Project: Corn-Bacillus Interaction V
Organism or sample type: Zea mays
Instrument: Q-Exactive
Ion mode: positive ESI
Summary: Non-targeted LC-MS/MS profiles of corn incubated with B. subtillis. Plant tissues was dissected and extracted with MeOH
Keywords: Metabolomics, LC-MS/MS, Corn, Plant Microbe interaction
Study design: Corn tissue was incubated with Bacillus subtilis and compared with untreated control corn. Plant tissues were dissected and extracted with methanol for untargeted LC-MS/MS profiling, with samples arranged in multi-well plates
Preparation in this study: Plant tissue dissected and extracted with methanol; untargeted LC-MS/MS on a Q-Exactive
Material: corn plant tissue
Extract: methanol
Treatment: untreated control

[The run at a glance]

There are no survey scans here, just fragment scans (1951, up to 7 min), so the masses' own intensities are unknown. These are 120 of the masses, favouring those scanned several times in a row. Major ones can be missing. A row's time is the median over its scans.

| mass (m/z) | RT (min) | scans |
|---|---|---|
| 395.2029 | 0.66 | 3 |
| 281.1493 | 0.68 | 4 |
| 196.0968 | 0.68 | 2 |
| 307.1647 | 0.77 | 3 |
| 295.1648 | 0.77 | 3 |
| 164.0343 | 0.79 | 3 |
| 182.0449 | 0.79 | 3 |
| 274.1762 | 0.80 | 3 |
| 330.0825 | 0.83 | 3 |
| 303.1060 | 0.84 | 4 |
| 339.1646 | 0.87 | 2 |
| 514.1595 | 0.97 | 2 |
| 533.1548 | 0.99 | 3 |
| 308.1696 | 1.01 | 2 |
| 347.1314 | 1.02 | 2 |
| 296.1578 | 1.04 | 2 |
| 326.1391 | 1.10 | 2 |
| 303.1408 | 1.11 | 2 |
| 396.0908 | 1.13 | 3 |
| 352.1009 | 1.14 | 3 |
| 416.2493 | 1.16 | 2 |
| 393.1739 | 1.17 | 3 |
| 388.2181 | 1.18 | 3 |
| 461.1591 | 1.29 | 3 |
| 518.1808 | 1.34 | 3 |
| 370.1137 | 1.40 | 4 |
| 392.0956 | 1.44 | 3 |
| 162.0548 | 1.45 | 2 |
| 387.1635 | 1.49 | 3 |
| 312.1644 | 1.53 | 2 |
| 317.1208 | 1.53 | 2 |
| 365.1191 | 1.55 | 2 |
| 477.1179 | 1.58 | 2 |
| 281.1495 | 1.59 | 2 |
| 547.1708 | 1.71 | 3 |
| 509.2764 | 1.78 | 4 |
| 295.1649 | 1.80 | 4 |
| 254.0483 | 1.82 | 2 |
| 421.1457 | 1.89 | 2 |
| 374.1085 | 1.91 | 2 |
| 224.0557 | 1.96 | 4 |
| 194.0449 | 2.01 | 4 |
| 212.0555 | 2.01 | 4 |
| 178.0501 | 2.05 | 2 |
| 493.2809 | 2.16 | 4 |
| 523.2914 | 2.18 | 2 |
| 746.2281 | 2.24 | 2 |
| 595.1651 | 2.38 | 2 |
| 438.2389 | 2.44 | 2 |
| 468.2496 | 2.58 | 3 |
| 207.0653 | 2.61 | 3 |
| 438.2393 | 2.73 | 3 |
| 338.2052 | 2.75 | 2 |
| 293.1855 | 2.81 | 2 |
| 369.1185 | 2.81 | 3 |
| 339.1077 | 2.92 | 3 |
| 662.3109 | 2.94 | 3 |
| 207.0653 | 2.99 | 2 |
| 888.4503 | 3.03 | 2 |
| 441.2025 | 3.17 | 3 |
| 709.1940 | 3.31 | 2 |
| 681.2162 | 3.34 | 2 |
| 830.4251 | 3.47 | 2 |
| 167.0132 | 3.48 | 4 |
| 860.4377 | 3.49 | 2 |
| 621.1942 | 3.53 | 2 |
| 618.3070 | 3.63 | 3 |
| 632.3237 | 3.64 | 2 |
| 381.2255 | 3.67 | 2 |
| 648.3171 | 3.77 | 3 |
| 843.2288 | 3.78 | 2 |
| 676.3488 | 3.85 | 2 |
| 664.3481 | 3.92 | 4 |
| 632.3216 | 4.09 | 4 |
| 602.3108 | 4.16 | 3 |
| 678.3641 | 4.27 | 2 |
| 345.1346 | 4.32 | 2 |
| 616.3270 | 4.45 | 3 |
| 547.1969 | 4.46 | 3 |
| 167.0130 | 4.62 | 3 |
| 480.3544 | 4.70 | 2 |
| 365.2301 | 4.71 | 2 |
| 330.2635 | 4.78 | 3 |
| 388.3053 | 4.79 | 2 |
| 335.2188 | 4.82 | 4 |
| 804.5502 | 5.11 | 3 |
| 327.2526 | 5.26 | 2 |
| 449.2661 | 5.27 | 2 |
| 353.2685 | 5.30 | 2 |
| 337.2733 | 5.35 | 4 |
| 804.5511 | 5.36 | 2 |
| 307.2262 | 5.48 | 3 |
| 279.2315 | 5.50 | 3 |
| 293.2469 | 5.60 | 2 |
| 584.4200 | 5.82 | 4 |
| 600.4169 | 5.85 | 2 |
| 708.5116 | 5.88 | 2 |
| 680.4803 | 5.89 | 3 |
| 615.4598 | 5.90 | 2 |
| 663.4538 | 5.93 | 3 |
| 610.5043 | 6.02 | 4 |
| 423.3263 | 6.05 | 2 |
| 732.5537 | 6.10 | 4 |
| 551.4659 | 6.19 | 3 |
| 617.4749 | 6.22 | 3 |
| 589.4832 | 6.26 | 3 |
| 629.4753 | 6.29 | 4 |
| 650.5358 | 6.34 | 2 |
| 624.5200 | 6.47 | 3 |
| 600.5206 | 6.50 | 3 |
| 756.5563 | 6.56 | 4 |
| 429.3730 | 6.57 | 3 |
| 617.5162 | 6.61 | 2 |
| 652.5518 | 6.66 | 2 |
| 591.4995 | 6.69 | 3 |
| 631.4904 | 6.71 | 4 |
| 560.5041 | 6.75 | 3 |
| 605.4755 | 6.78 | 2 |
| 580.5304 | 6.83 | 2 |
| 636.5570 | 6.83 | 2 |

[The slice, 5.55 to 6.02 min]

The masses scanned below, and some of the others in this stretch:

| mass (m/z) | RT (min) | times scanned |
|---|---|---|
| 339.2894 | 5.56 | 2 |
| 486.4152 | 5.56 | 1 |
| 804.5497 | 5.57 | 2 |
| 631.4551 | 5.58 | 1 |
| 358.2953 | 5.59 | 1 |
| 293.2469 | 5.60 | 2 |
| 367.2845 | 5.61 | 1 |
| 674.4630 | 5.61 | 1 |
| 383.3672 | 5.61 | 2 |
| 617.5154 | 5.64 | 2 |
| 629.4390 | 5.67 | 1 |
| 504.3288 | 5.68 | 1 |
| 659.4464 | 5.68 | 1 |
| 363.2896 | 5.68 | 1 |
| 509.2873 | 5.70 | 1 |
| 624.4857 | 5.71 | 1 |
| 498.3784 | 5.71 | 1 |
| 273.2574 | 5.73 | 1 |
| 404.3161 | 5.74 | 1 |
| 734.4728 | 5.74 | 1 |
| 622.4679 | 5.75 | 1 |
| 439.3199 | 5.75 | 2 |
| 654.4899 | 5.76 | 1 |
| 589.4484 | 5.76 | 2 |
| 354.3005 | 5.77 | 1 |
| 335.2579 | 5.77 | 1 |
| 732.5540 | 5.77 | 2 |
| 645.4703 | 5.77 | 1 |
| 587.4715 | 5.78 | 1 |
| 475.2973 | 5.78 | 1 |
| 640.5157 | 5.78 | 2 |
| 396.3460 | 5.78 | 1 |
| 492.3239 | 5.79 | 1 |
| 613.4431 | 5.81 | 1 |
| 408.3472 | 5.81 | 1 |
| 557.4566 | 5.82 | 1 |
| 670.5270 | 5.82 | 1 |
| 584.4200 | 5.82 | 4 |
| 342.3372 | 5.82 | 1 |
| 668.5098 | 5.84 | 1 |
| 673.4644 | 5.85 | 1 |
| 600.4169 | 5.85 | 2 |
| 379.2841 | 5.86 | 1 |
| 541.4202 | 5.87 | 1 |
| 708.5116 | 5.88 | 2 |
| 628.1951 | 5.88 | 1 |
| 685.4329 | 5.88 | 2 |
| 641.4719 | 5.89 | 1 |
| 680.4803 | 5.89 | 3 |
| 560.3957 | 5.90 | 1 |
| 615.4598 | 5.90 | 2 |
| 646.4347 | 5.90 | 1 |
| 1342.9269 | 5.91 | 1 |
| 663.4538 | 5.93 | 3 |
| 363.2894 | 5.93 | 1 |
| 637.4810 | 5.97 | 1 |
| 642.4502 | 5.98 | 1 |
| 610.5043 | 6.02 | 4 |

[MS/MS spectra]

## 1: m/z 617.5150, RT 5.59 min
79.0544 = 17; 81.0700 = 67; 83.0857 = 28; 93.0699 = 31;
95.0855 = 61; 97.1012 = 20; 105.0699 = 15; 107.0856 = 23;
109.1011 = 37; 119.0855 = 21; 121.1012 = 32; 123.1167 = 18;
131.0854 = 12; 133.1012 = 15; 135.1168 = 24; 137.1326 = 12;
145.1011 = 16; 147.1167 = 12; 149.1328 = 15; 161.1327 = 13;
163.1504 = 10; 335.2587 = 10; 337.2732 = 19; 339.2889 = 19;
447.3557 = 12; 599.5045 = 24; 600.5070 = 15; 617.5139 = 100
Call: Tentative composition C39H69O5+. Estimated probability 0.70.
Annotated peaks: 617.5139 C39H69O5+ (precursor); 599.5045 C39H67O4+ (H2O lost); 339.2889 C21H39O3+; 337.2732 C21H37O3+; 335.2587 C21H35O3+; 161.1327 C12H17+; 149.1328 C11H17+; 147.1167 C11H15+; 145.1011 C11H13+; 137.1326 C10H17+; 135.1168 C10H15+; 133.1012 C10H13+; 131.0854 C10H11+; 123.1167 C9H15+; 121.1012 C9H13+; 119.0855 C9H11+; 109.1011 C8H13+; 107.0856 C8H11+; 105.0699 C8H9+; 97.1012 C7H13+; 95.0855 C7H11+; 93.0699 C7H9+; 83.0857 C6H11+; 81.0700 C6H9+; 79.0544 C6H7+

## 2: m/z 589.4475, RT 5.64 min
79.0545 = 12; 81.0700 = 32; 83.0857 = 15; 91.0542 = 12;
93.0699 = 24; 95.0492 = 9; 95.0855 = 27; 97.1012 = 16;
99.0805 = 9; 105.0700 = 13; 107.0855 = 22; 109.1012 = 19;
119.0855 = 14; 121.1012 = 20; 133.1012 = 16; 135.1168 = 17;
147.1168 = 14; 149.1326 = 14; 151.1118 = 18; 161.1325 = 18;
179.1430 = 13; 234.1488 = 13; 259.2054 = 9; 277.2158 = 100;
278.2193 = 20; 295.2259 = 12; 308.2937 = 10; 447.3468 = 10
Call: Composition C36H61O6+; not identified further. Estimated probability 0.99.
Annotated peaks: 447.3468 C28H47O4+ (C8H14O2 lost); 295.2259 C18H31O3+; 277.2158 C18H29O2+; 259.2054 C18H27O+; 179.1430 C12H19O+; 161.1325 C12H17+; 151.1118 C10H15O+; 149.1326 C11H17+; 147.1168 C11H15+; 135.1168 C10H15+; 133.1012 C10H13+; 121.1012 C9H13+; 119.0855 C9H11+; 109.1012 C8H13+; 107.0855 C8H11+; 105.0700 C8H9+; 99.0805 C6H11O+; 97.1012 C7H13+; 95.0855 C7H11+; 95.0492 C6H7O+; 93.0699 C7H9+; 91.0542 C7H7+; 83.0857 C6H11+; 81.0700 C6H9+; 79.0545 C6H7+

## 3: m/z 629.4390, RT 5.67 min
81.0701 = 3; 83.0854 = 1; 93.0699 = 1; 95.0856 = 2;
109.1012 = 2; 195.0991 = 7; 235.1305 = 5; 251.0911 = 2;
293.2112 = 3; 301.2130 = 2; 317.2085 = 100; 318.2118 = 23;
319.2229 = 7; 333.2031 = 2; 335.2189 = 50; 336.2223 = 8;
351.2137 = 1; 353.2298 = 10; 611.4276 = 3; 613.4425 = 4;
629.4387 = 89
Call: Ion C36H62NaO7+, likely [M+Na]+ of C36H62O7; structure open. Estimated probability 0.87.
Annotated peaks: 629.4387 C36H62NaO7+ (precursor); 353.2298 C18H34NaO5+; 335.2189 C18H32NaO4+; 319.2229 C18H32NaO3+; 317.2085 C18H30NaO3+; 235.1305 C12H20NaO3+; 195.0991 C9H16NaO3+

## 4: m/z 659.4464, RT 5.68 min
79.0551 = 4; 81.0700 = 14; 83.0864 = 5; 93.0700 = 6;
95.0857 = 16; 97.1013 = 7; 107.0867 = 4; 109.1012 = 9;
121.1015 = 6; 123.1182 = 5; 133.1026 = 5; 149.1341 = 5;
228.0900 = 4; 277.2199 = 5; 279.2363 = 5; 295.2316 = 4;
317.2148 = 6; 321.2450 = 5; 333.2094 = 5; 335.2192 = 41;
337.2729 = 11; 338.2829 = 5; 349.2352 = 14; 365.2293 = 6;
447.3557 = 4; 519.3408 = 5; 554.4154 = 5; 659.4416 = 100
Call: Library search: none. No confident formula. Fragments with one fitting formula: 121.1015 C9H13+, 109.1012 C8H13+, 97.1013 C7H13+, 95.0857 C7H11+, 93.0700 C7H9+, 83.0864 C6H11+, 81.0700 C6H9+, 79.0551 C6H7+.

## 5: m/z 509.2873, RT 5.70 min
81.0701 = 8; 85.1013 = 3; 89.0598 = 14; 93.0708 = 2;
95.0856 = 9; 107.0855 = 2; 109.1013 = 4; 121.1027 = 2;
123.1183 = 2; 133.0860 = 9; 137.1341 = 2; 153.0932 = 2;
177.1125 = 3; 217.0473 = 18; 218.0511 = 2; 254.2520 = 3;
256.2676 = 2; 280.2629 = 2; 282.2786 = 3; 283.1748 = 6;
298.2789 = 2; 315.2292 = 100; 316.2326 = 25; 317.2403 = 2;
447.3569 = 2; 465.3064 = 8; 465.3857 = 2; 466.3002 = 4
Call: Ion C29H42NaO6+, likely [M+Na]+ of C29H42O6; structure open. Estimated probability 0.78.
Annotated peaks: 315.2292 C19H32NaO2+ (C10H10O4 lost); 217.0473 C10H10NaO4+; 95.0856 C7H11+; 81.0701 C6H9+

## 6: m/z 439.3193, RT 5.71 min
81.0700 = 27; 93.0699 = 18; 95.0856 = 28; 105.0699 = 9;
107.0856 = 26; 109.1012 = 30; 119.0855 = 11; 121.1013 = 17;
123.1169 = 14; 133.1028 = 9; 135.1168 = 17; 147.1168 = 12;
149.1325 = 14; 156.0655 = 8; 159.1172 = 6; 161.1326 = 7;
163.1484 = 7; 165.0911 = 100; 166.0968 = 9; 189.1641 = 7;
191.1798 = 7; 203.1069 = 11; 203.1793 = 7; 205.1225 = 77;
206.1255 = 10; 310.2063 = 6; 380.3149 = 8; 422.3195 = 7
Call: Composition C29H43O3+; not identified further. Estimated probability 1.00.
Annotated peaks: 205.1225 C13H17O2+; 203.1793 C15H23+; 203.1069 C13H15O2+; 191.1798 C14H23+; 189.1641 C14H21+; 165.0911 C10H13O2+; 163.1484 C12H19+; 161.1326 C12H17+; 159.1172 C12H15+; 149.1325 C11H17+; 147.1168 C11H15+; 135.1168 C10H15+; 123.1169 C9H15+; 121.1013 C9H13+; 119.0855 C9H11+; 109.1012 C8H13+; 107.0856 C8H11+; 105.0699 C8H9+; 95.0856 C7H11+; 93.0699 C7H9+; 81.0700 C6H9+
Candidates, with the chance of each: 0.15 CC(=CCCC(C)=CCCC1(C)CCc2c(C)c(O)c(C)c(C)c2O1)CCC=C(CO)CO as [M+H-H2O]+; 0.04 CC(=CCCC(C)=CCCC1(C)CCc2c(C)c(O)c(C)c(C)c2O1)CCC=C1COC1 as [M+H]+; 0.04 CC(=CCCC(C)=CCCC(C)(O)CCc1c(C)c(O)c(C)c(C)c1O)CCC=C1COC1 as [M+H-H2O]+; 0.77 none of these

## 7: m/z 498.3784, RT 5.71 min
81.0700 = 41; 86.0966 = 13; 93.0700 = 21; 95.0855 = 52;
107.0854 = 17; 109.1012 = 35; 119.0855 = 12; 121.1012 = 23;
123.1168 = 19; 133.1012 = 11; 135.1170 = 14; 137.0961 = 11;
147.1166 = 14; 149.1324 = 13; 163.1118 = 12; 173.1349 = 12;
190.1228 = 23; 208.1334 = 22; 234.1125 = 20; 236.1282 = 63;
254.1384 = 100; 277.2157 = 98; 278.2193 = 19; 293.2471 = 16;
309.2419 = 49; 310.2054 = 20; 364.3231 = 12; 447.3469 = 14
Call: Tentative composition C28H52NO6+. Estimated probability 0.80.
Annotated peaks: 364.3231 C23H42NO2+ (C5H10O4 lost); 309.2419 C19H33O3+ (C9H19NO3 lost); 293.2471 C19H33O2+; 277.2157 C18H29O2+; 254.1384 C13H20NO4+; 236.1282 C13H18NO3+; 234.1125 C13H16NO3+; 208.1334 C12H18NO2+; 190.1228 C12H16NO+; 163.1118 C11H15O+; 149.1324 C11H17+; 147.1166 C11H15+; 137.0961 C9H13O+; 135.1170 C10H15+; 133.1012 C10H13+; 123.1168 C9H15+; 121.1012 C9H13+; 119.0855 C9H11+; 109.1012 C8H13+; 107.0854 C8H11+; 95.0855 C7H11+; 93.0700 C7H9+; 86.0966 C5H12N+; 81.0700 C6H9+

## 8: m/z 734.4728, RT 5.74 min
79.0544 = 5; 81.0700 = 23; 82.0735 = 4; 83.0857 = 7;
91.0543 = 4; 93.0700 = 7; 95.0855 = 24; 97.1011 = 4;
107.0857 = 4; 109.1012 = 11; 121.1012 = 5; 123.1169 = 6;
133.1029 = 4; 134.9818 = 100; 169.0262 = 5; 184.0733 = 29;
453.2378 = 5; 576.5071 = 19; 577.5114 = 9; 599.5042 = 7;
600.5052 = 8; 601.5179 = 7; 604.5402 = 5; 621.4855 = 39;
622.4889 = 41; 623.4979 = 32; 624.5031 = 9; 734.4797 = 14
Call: Tentative composition C39H70NNaO8P+. Another ion of the same compound would help confirm this. Estimated probability 0.88.
Annotated peaks: 734.4797 C39H70NNaO8P+ (precursor); 601.5179 C37H70NaO4+ (C2NO4P lost); 134.9818 CH5NaO4P+; 123.1169 C9H15+; 121.1012 C9H13+; 109.1012 C8H13+; 107.0857 C8H11+; 97.1011 C7H13+; 95.0855 C7H11+; 93.0700 C7H9+; 83.0857 C6H11+; 81.0700 C6H9+; 79.0544 C6H7+

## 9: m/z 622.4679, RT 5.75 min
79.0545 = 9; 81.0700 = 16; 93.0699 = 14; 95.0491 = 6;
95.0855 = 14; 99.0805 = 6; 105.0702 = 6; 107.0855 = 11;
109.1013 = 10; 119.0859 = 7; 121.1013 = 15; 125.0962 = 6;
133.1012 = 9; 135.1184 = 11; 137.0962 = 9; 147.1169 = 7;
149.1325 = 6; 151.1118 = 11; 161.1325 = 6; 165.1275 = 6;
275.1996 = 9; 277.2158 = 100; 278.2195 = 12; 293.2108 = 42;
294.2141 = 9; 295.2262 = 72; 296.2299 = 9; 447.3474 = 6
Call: Ion C36H64NO7+, likely [M+NH4]+ of C36H60O7; structure open. Estimated probability 0.77.
Annotated peaks: 447.3474 C28H47O4+ (C8H17NO3 lost); 295.2262 C18H31O3+; 293.2108 C18H29O3+; 277.2158 C18H29O2+; 275.1996 C18H27O2+; 165.1275 C11H17O+; 161.1325 C12H17+; 151.1118 C10H15O+; 149.1325 C11H17+; 147.1169 C11H15+; 137.0962 C9H13O+; 133.1012 C10H13+; 125.0962 C8H13O+; 121.1013 C9H13+; 119.0859 C9H11+; 109.1013 C8H13+; 107.0855 C8H11+; 105.0702 C8H9+; 99.0805 C6H11O+; 95.0855 C7H11+; 95.0491 C6H7O+; 93.0699 C7H9+; 81.0700 C6H9+; 79.0545 C6H7+

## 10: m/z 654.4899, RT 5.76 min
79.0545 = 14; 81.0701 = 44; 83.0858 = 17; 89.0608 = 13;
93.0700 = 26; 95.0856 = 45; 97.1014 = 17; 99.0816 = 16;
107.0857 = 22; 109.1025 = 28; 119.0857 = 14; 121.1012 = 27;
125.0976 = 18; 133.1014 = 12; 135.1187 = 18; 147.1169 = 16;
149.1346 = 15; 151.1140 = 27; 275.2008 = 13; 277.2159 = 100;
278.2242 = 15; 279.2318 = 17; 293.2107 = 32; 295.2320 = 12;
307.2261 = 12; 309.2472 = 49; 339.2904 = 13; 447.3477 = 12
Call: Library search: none. No confident formula. Fragments with one fitting formula: 147.1169 C11H15+, 133.1014 C10H13+, 121.1012 C9H13+, 119.0857 C9H11+, 107.0857 C8H11+, 97.1014 C7H13+, 95.0856 C7H11+, 93.0700 C7H9+, 83.0858 C6H11+, 81.0701 C6H9+, 79.0545 C6H7+.

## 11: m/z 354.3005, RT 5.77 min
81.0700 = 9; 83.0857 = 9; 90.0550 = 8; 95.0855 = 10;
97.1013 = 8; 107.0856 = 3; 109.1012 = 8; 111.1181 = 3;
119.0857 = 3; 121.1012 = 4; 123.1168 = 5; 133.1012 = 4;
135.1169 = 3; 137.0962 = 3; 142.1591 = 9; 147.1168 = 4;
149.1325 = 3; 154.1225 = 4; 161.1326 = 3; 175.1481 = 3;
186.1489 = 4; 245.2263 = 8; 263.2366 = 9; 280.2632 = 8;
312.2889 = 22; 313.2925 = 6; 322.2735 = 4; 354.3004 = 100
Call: Composition C21H40NO3+; not identified further. Estimated probability 0.98.
Annotated peaks: 354.3004 C21H40NO3+ (precursor); 322.2735 C20H36NO2+ (CH4O lost); 312.2889 C19H38NO2+ (C2H2O lost); 280.2632 C18H34NO+ (C3H6O2 lost); 263.2366 C18H31O+ (C3H9NO2 lost); 245.2263 C18H29+; 186.1489 C10H20NO2+ (C11H20O lost); 175.1481 C13H19+; 161.1326 C12H17+; 154.1225 C9H16NO+; 149.1325 C11H17+; 147.1168 C11H15+; 142.1591 C9H20N+; 137.0962 C9H13O+; 135.1169 C10H15+; 133.1012 C10H13+; 123.1168 C9H15+; 121.1012 C9H13+; 119.0857 C9H11+; 109.1012 C8H13+; 107.0856 C8H11+; 97.1013 C7H13+; 95.0855 C7H11+; 90.0550 C3H8NO2+; 83.0857 C6H11+; 81.0700 C6H9+

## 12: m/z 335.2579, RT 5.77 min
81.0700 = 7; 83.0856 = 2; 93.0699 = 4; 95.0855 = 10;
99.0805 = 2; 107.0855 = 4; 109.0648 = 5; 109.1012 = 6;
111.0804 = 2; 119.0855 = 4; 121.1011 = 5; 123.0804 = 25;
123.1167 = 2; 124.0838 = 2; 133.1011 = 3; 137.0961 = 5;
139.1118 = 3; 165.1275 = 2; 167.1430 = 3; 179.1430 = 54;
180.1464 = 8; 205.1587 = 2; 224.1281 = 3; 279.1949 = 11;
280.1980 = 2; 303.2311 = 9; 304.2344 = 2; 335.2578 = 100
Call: Composition C21H35O3+; not identified further. A better scan would help confirm this. Estimated probability 0.98.
Annotated peaks: 335.2578 C21H35O3+ (precursor); 303.2311 C20H31O2+ (CH4O lost); 279.1949 C17H27O3+ (C4H8 lost); 205.1587 C14H21O+ (C7H14O2 lost); 179.1430 C12H19O+ (C9H16O2 lost); 167.1430 C11H19O+ (C10H16O2 lost); 139.1118 C9H15O+ (C12H20O2 lost); 137.0961 C9H13O+ (C12H22O2 lost); 133.1011 C10H13+; 123.1167 C9H15+; 123.0804 C8H11O+; 121.1011 C9H13+; 119.0855 C9H11+; 111.0804 C7H11O+; 109.1012 C8H13+; 109.0648 C7H9O+; 107.0855 C8H11+; 99.0805 C6H11O+; 95.0855 C7H11+; 93.0699 C7H9+; 81.0700 C6H9+

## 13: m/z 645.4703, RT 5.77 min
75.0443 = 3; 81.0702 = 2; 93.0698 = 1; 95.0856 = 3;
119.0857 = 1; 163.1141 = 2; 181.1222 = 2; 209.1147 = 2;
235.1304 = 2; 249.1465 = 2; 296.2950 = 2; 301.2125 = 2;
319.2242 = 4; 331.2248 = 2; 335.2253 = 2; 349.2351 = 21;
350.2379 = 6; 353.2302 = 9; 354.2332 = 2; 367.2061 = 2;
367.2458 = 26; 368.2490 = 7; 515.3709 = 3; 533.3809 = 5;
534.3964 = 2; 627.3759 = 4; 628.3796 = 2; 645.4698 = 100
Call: Ion C37H66NaO7+, likely [M+Na]+ of C37H66O7; structure open. Estimated probability 0.92.
Annotated peaks: 645.4698 C37H66NaO7+ (precursor); 515.3709 C30H52NaO5+ (C7H14O2 lost); 349.2351 C19H34NaO4+; 319.2242 C18H32NaO3+; 301.2125 C18H30NaO2+; 249.1465 C13H22NaO3+; 235.1304 C12H20NaO3+; 209.1147 C10H18NaO3+; 181.1222 C11H17O2+; 119.0857 C9H11+; 95.0856 C7H11+; 93.0698 C7H9+; 81.0702 C6H9+; 75.0443 C3H7O2+

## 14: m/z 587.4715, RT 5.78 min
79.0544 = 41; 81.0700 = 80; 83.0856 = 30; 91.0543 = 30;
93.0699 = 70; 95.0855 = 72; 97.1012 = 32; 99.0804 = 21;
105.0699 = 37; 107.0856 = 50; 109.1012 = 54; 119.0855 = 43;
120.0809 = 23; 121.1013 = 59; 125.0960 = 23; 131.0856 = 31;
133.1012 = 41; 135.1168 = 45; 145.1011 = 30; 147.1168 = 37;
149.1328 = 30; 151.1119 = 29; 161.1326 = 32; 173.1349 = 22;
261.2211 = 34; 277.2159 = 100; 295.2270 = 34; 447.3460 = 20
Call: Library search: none. No confident formula. Fragments with one fitting formula: 161.1326 C12H17+, 149.1328 C11H17+, 147.1168 C11H15+, 145.1011 C11H13+, 135.1168 C10H15+, 133.1012 C10H13+, 131.0856 C10H11+, 121.1013 C9H13+, 120.0809 C8H10N+, 119.0855 C9H11+, 109.1012 C8H13+, 107.0856 C8H11+, 105.0699 C8H9+, 97.1012 C7H13+, 95.0855 C7H11+, 93.0699 C7H9+, 91.0543 C7H7+, 83.0856 C6H11+, 81.0700 C6H9+, 79.0544 C6H7+.

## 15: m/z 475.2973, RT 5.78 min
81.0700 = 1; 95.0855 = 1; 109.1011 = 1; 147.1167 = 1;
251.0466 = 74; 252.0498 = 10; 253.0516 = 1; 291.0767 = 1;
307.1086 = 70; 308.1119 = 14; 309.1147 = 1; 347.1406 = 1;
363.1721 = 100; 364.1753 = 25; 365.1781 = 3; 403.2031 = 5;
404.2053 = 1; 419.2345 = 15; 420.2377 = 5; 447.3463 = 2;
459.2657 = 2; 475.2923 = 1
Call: Ion C28H44O4P+, likely [M+H]+ of C28H43O4P; structure open. Estimated probability 0.90. Likely class: Organic phosphoric acids and derivatives.
Annotated peaks: 475.2923 C28H44O4P+ (precursor); 419.2345 C24H36O4P+ (C4H8 lost); 403.2031 C23H32O4P+ (C5H12 lost); 363.1721 C20H28O4P+ (C8H16 lost); 307.1086 C16H20O4P+ (C12H24 lost); 251.0466 C12H12O4P+

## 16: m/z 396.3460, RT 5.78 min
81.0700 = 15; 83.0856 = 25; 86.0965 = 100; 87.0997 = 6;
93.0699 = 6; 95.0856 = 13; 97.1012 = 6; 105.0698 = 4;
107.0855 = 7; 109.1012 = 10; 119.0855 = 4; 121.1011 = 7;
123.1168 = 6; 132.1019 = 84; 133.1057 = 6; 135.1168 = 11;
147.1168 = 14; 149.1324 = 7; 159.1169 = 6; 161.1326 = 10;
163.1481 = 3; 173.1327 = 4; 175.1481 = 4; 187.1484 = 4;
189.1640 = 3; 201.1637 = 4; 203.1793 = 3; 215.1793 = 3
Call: [M+H]+ of FA 18:1 amide of leucine, C24H45NO3; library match, given at the level the spectrum supports. The chain is known only by its carbons and double bonds.
Annotated peaks: 215.1793 C16H23+; 203.1793 C15H23+; 201.1637 C15H21+; 189.1640 C14H21+; 187.1484 C14H19+; 175.1481 C13H19+; 173.1327 C13H17+; 163.1481 C12H19+; 161.1326 C12H17+; 159.1169 C12H15+; 149.1324 C11H17+; 147.1168 C11H15+; 135.1168 C10H15+; 132.1019 C6H14NO2+; 123.1168 C9H15+; 121.1011 C9H13+; 119.0855 C9H11+; 109.1012 C8H13+; 107.0855 C8H11+; 105.0698 C8H9+; 97.1012 C7H13+; 95.0856 C7H11+; 93.0699 C7H9+; 86.0965 C5H12N+; 83.0856 C6H11+; 81.0700 C6H9+

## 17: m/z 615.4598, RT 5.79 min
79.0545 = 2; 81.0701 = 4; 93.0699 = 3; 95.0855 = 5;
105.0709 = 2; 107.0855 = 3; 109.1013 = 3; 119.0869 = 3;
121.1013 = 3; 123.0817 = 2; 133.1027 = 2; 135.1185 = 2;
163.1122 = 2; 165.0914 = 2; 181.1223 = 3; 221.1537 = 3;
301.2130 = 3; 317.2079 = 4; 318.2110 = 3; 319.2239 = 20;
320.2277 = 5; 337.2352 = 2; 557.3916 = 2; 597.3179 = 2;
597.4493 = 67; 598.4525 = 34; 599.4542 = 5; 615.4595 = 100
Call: Ion C36H64NaO6+, likely [M+Na]+ of C36H64O6; structure open. Estimated probability 0.80.
Annotated peaks: 615.4595 C36H64NaO6+ (precursor); 597.4493 C36H62NaO5+ (H2O lost); 319.2239 C18H32NaO3+; 317.2079 C18H30NaO3+; 301.2130 C18H30NaO2+; 221.1537 C14H21O2+; 181.1223 C11H17O2+; 121.1013 C9H13+; 109.1013 C8H13+; 107.0855 C8H11+; 95.0855 C7H11+; 81.0701 C6H9+

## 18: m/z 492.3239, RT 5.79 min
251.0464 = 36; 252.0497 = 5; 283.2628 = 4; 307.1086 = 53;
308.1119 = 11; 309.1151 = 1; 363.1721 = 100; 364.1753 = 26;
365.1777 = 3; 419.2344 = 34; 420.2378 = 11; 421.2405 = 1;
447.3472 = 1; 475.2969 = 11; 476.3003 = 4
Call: Appears at about the same time as scan 15, and together they fit one molecule, C28H43O4P, as [M+H]+ there and [M+NH4]+ here. [M+NH4]+ of C28H43O4P; best candidate, uncertain: bis(2,4-ditert-butylphenyl) hydrogen phosphate, CC(C)(C)c1ccc(OP(=O)(O)Oc2ccc(C(C)(C)C)cc2C(C)(C)C)c(C(C)(C)C)c1. Estimated probability 0.64.
Annotated peaks: 475.2969 C28H44O4P+ (NH3 lost); 419.2344 C24H36O4P+ (C4H11N lost); 363.1721 C20H28O4P+ (C8H19N lost); 307.1086 C16H20O4P+ (C12H27N lost); 251.0464 C12H12O4P+
Candidates for C28H43O4P [M+NH4]+, with the chance of each: 0.64 bis(2,4-ditert-butylphenyl) hydrogen phosphate, CC(C)(C)c1ccc(OP(=O)(O)Oc2ccc(C(C)(C)C)cc2C(C)(C)C)c(C(C)(C)C)c1; 0.04 bis(2,6-ditert-butylphenyl) hydrogen phosphate, CC(C)(C)c1cccc(C(C)(C)C)c1OP(=O)(O)Oc1c(C(C)(C)C)cccc1C(C)(C)C; 0.03 bis(3,5-ditert-butylphenyl) hydrogen phosphate, CC(C)(C)c1cc(OP(=O)(O)Oc2cc(C(C)(C)C)cc(C(C)(C)C)c2)cc(C(C)(C)C)c1; 0.29 none of these

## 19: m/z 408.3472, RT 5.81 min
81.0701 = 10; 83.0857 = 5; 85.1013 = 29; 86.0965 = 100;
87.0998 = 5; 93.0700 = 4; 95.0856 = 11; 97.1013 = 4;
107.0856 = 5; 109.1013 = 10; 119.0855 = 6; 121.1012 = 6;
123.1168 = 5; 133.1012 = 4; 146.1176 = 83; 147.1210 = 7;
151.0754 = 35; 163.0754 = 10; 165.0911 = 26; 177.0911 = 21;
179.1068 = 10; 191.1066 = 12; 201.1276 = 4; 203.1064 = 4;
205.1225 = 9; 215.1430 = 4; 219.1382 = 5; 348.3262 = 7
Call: Ion C25H46NO3+, likely [M+H]+ of C25H45NO3; structure open. Estimated probability 0.96.
Annotated peaks: 348.3262 C23H42NO+ (C2H4O2 lost); 219.1382 C14H19O2+; 215.1430 C15H19O+; 205.1225 C13H17O2+; 203.1064 C13H15O2+; 201.1276 C14H17O+; 191.1066 C12H15O2+; 179.1068 C11H15O2+; 177.0911 C11H13O2+; 165.0911 C10H13O2+; 163.0754 C10H11O2+; 151.0754 C9H11O2+; 146.1176 C7H16NO2+; 133.1012 C10H13+; 123.1168 C9H15+; 121.1012 C9H13+; 119.0855 C9H11+; 109.1013 C8H13+; 107.0856 C8H11+; 95.0856 C7H11+; 86.0965 C5H12N+; 85.1013 C6H13+; 83.0857 C6H11+; 81.0701 C6H9+
Candidates for C25H45NO3 [M+H]+, with the chance of each: 0.09 CCCCCCCCCCCCCC=CC=CC(=O)NC(CC(C)C)C(=O)OC (in silico); 0.91 none of these

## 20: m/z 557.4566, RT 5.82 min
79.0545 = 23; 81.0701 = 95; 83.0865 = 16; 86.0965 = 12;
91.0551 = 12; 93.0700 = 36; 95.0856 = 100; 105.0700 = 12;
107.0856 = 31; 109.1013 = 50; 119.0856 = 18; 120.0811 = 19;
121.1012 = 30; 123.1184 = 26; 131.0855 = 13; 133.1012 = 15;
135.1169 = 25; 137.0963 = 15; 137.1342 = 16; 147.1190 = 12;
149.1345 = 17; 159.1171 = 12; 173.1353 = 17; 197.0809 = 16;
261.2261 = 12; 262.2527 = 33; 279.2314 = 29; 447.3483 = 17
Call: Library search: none. No confident formula. Fragments with one fitting formula: 159.1171 C12H15+, 135.1169 C10H15+, 133.1012 C10H13+, 131.0855 C10H11+, 121.1012 C9H13+, 120.0811 C8H10N+, 119.0856 C9H11+, 109.1013 C8H13+, 107.0856 C8H11+, 105.0700 C8H9+, 95.0856 C7H11+, 93.0700 C7H9+, 91.0551 C7H7+, 86.0965 C5H12N+, 83.0865 C6H11+, 81.0701 C6H9+, 79.0545 C6H7+.

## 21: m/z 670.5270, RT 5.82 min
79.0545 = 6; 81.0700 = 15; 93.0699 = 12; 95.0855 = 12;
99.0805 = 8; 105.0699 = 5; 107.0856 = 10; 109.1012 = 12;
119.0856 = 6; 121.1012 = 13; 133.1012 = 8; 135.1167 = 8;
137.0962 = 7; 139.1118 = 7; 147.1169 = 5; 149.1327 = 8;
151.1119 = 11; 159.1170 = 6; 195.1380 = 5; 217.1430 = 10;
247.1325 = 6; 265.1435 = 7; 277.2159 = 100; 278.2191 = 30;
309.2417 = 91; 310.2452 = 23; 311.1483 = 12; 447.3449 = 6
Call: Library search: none. No confident formula. Fragments with one fitting formula: 159.1170 C12H15+, 149.1327 C11H17+, 147.1169 C11H15+, 135.1167 C10H15+, 133.1012 C10H13+, 121.1012 C9H13+, 119.0856 C9H11+, 109.1012 C8H13+, 107.0856 C8H11+, 105.0699 C8H9+, 95.0855 C7H11+, 93.0699 C7H9+, 81.0700 C6H9+, 79.0545 C6H7+.

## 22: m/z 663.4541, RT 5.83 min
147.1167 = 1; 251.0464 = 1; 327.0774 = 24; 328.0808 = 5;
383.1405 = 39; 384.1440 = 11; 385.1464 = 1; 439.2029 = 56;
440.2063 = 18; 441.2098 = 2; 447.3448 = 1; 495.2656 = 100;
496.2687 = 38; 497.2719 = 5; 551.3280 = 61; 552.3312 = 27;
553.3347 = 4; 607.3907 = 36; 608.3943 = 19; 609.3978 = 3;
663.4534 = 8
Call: [M+H]+ of Tris(2,4-di-tert-butylphenyl)phosphate (C42H63O4P); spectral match. C(C)(C)(C)c1ccc(OP(=O)(Oc2ccc(C(C)(C)C)cc2C(C)(C)C)Oc2ccc(C(C)(C)C)cc2C(C)(C)C)c(C(C)(C)C)c1.
Annotated peaks: 663.4534 C42H64O4P+ (precursor); 607.3907 C38H56O4P+ (C4H8 lost); 551.3280 C34H48O4P+ (C8H16 lost); 495.2656 C30H40O4P+ (C12H24 lost); 439.2029 C26H32O4P+; 383.1405 C22H24O4P+; 327.0774 C18H16O4P+

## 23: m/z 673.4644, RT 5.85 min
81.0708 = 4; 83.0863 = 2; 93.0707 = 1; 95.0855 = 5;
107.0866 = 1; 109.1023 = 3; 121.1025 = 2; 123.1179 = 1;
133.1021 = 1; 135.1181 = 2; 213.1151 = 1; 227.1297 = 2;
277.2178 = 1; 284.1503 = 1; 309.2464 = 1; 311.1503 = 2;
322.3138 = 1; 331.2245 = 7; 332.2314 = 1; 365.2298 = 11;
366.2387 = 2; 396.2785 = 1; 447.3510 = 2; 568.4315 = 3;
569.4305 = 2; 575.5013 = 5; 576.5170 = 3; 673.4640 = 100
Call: Tentative composition C38H66NaO8+. Estimated probability 0.66.
Annotated peaks: 673.4640 C38H66NaO8+ (precursor); 365.2298 C19H34NaO5+; 331.2245 C19H32NaO3+; 311.1503 C16H23O6+; 277.2178 C18H29O2+; 133.1021 C10H13+; 95.0855 C7H11+; 93.0707 C7H9+; 83.0863 C6H11+; 81.0708 C6H9+

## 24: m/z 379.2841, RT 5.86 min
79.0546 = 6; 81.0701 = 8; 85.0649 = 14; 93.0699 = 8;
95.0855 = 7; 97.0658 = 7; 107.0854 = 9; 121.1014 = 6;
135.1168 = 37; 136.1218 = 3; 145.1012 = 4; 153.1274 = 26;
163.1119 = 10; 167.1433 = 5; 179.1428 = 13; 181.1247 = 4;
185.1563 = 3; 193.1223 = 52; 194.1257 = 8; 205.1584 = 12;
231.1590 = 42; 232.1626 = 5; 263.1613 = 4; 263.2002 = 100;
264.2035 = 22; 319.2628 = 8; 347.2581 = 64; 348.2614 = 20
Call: Ion C23H39O4+, likely [M+H]+ of C23H38O4; structure open. Estimated probability 0.94.
Annotated peaks: 347.2581 C22H35O3+ (CH4O lost); 319.2628 C21H35O2+ (C2H4O2 lost); 263.2002 C17H27O2+ (C6H12O2 lost); 231.1590 C12H23O4+ (C11H16 lost); 205.1584 C14H21O+ (C9H18O3 lost); 193.1223 C12H17O2+ (C11H22O2 lost); 179.1428 C12H19O+; 167.1433 C11H19O+; 163.1119 C11H15O+; 153.1274 C10H17O+; 135.1168 C10H15+; 121.1014 C9H13+; 107.0854 C8H11+; 97.0658 C6H9O+; 95.0855 C7H11+; 93.0699 C7H9+; 85.0649 C5H9O+; 81.0701 C6H9+; 79.0546 C6H7+

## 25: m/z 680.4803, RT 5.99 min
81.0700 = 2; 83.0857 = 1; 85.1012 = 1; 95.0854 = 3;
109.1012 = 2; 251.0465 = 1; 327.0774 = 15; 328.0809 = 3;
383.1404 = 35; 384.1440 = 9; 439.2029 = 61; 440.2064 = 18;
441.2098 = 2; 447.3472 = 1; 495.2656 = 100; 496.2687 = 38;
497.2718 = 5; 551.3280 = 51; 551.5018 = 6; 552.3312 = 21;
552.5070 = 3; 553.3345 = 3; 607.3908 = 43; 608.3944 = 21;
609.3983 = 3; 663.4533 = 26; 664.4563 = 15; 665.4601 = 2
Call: Comes out with scan 22, and the two masses fit one molecule, C42H63O4P, as [M+H]+ there and [M+NH4]+ here. Likely Tris(2,4-di-tert-butylphenyl)phosphate, CC(C)(C)c1ccc(OP(=O)(Oc2ccc(C(C)(C)C)cc2C(C)(C)C)Oc2ccc(C(C)(C)C)cc2C(C)(C)C)c(C(C)(C)C)c1 (C42H63O4P, [M+NH4]+). Estimated probability 0.85.
Annotated peaks: 663.4533 C42H64O4P+ (NH3 lost); 607.3908 C38H56O4P+ (C4H11N lost); 551.3280 C34H48O4P+ (C8H19N lost); 495.2656 C30H40O4P+ (C12H27N lost); 439.2029 C26H32O4P+; 383.1404 C22H24O4P+; 327.0774 C18H16O4P+
Candidates for C42H63O4P [M+NH4]+, with the chance of each: 0.85 Tris(2,4-di-tert-butylphenyl)phosphate, CC(C)(C)c1ccc(OP(=O)(Oc2ccc(C(C)(C)C)cc2C(C)(C)C)Oc2ccc(C(C)(C)C)cc2C(C)(C)C)c(C(C)(C)C)c1; 0.15 none of these

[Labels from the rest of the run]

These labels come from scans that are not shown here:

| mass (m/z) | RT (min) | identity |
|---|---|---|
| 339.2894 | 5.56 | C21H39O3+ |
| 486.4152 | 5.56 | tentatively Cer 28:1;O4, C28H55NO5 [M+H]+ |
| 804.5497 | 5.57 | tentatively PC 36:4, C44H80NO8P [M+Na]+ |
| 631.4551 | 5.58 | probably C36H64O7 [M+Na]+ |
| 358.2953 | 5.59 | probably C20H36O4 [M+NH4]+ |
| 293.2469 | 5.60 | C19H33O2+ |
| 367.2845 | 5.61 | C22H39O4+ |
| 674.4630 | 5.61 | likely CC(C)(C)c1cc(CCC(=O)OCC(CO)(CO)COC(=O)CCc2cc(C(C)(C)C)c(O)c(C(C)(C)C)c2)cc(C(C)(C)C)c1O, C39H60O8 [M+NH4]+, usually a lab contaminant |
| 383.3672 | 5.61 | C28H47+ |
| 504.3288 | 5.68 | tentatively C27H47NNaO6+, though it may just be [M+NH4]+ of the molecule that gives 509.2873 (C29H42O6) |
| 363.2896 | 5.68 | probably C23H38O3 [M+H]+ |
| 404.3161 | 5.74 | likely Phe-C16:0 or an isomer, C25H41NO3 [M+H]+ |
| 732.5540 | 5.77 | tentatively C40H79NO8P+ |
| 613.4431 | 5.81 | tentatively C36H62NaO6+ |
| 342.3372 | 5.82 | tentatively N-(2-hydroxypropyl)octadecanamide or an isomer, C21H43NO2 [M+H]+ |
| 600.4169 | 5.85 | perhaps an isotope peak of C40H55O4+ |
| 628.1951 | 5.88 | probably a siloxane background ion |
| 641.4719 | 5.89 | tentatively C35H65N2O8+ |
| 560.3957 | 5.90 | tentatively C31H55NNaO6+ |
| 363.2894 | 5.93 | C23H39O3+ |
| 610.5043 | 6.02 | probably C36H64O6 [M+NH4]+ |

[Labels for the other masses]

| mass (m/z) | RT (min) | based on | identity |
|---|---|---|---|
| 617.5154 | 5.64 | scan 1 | tentatively C39H69O5+ |
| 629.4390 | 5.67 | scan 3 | probably C36H62O7 [M+Na]+ |
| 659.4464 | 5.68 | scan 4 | not assigned |
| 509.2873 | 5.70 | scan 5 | probably C29H42O6 [M+Na]+ |
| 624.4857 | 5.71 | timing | probably [M+NH4]+ of the molecule that gives 629.4390 (C36H62O7) |
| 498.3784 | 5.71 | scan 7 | tentatively C28H52NO6+ |
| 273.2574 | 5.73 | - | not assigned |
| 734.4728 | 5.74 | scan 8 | tentatively C39H70NNaO8P+ |
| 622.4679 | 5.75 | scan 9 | probably C36H60O7 [M+NH4]+ |
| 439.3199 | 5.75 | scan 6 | C29H43O3+ |
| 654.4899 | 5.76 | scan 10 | not assigned |
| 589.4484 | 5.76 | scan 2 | C36H61O6+ |
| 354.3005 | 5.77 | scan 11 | C21H40NO3+ |
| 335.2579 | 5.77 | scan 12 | probably C21H35O3+ |
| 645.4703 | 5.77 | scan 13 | probably C37H66O7 [M+Na]+ |
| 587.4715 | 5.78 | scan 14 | not assigned |
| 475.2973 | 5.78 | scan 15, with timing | probably [M+H]+ of the molecule that gives 492.3239 (C28H43O4P), usually a lab contaminant |
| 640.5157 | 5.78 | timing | probably [M+NH4]+ of the molecule that gives 645.4703 (C37H66O7) |
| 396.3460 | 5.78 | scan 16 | putatively FA 18:1 amide of leucine, C24H45NO3 [M+H]+ |
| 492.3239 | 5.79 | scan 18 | tentatively bis(2,4-ditert-butylphenyl) hydrogen phosphate, C28H43O4P [M+NH4]+, usually a lab contaminant |
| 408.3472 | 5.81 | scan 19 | probably C25H45NO3 [M+H]+ |
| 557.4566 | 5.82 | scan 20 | not assigned |
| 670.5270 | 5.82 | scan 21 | not assigned |
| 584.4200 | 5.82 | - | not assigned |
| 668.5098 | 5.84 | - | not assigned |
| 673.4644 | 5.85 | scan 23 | tentatively C38H66NaO8+ |
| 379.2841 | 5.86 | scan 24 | probably C23H38O4 [M+H]+ |
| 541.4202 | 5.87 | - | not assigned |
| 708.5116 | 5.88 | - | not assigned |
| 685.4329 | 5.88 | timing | probably [M+Na]+ of the molecule that gives 663.4538 (putatively Tris(2,4-di-tert-butylphenyl)phosphate), usually a lab contaminant |
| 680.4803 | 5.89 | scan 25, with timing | probably [M+NH4]+ of the molecule that gives 663.4538 (putatively Tris(2,4-di-tert-butylphenyl)phosphate), usually a lab contaminant |
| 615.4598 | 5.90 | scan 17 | probably C36H64O6 [M+Na]+ |
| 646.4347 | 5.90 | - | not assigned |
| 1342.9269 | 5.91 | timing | probably [2M+NH4]+ of the molecule that gives 663.4538 (putatively Tris(2,4-di-tert-butylphenyl)phosphate), usually a lab contaminant |
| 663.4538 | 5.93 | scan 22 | putatively Tris(2,4-di-tert-butylphenyl)phosphate, C42H63O4P [M+H]+, usually a lab contaminant |
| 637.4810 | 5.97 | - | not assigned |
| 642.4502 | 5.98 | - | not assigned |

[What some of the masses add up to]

- At 5.67 min, 2 masses probably come from one molecule, C36H62O7: 629.4390 [M+Na]+ and 624.4857 [M+NH4]+.
- At 5.77 min, 2 masses probably come from one molecule, C37H66O7: 645.4703 [M+Na]+ and 640.5157 [M+NH4]+.
- At 5.79 min, 2 masses probably come from one molecule, tentatively bis(2,4-ditert-butylphenyl) hydrogen phosphate (C28H43O4P), usually a lab contaminant: 492.3239 [M+NH4]+ and 475.2973 [M+H]+.
- At 5.93 min, 4 masses probably come from one molecule, putatively Tris(2,4-di-tert-butylphenyl)phosphate (C42H63O4P), usually a lab contaminant: 663.4538 [M+H]+, 685.4329 [M+Na]+, 680.4803 [M+NH4]+ and 1342.9269 [2M+NH4]+.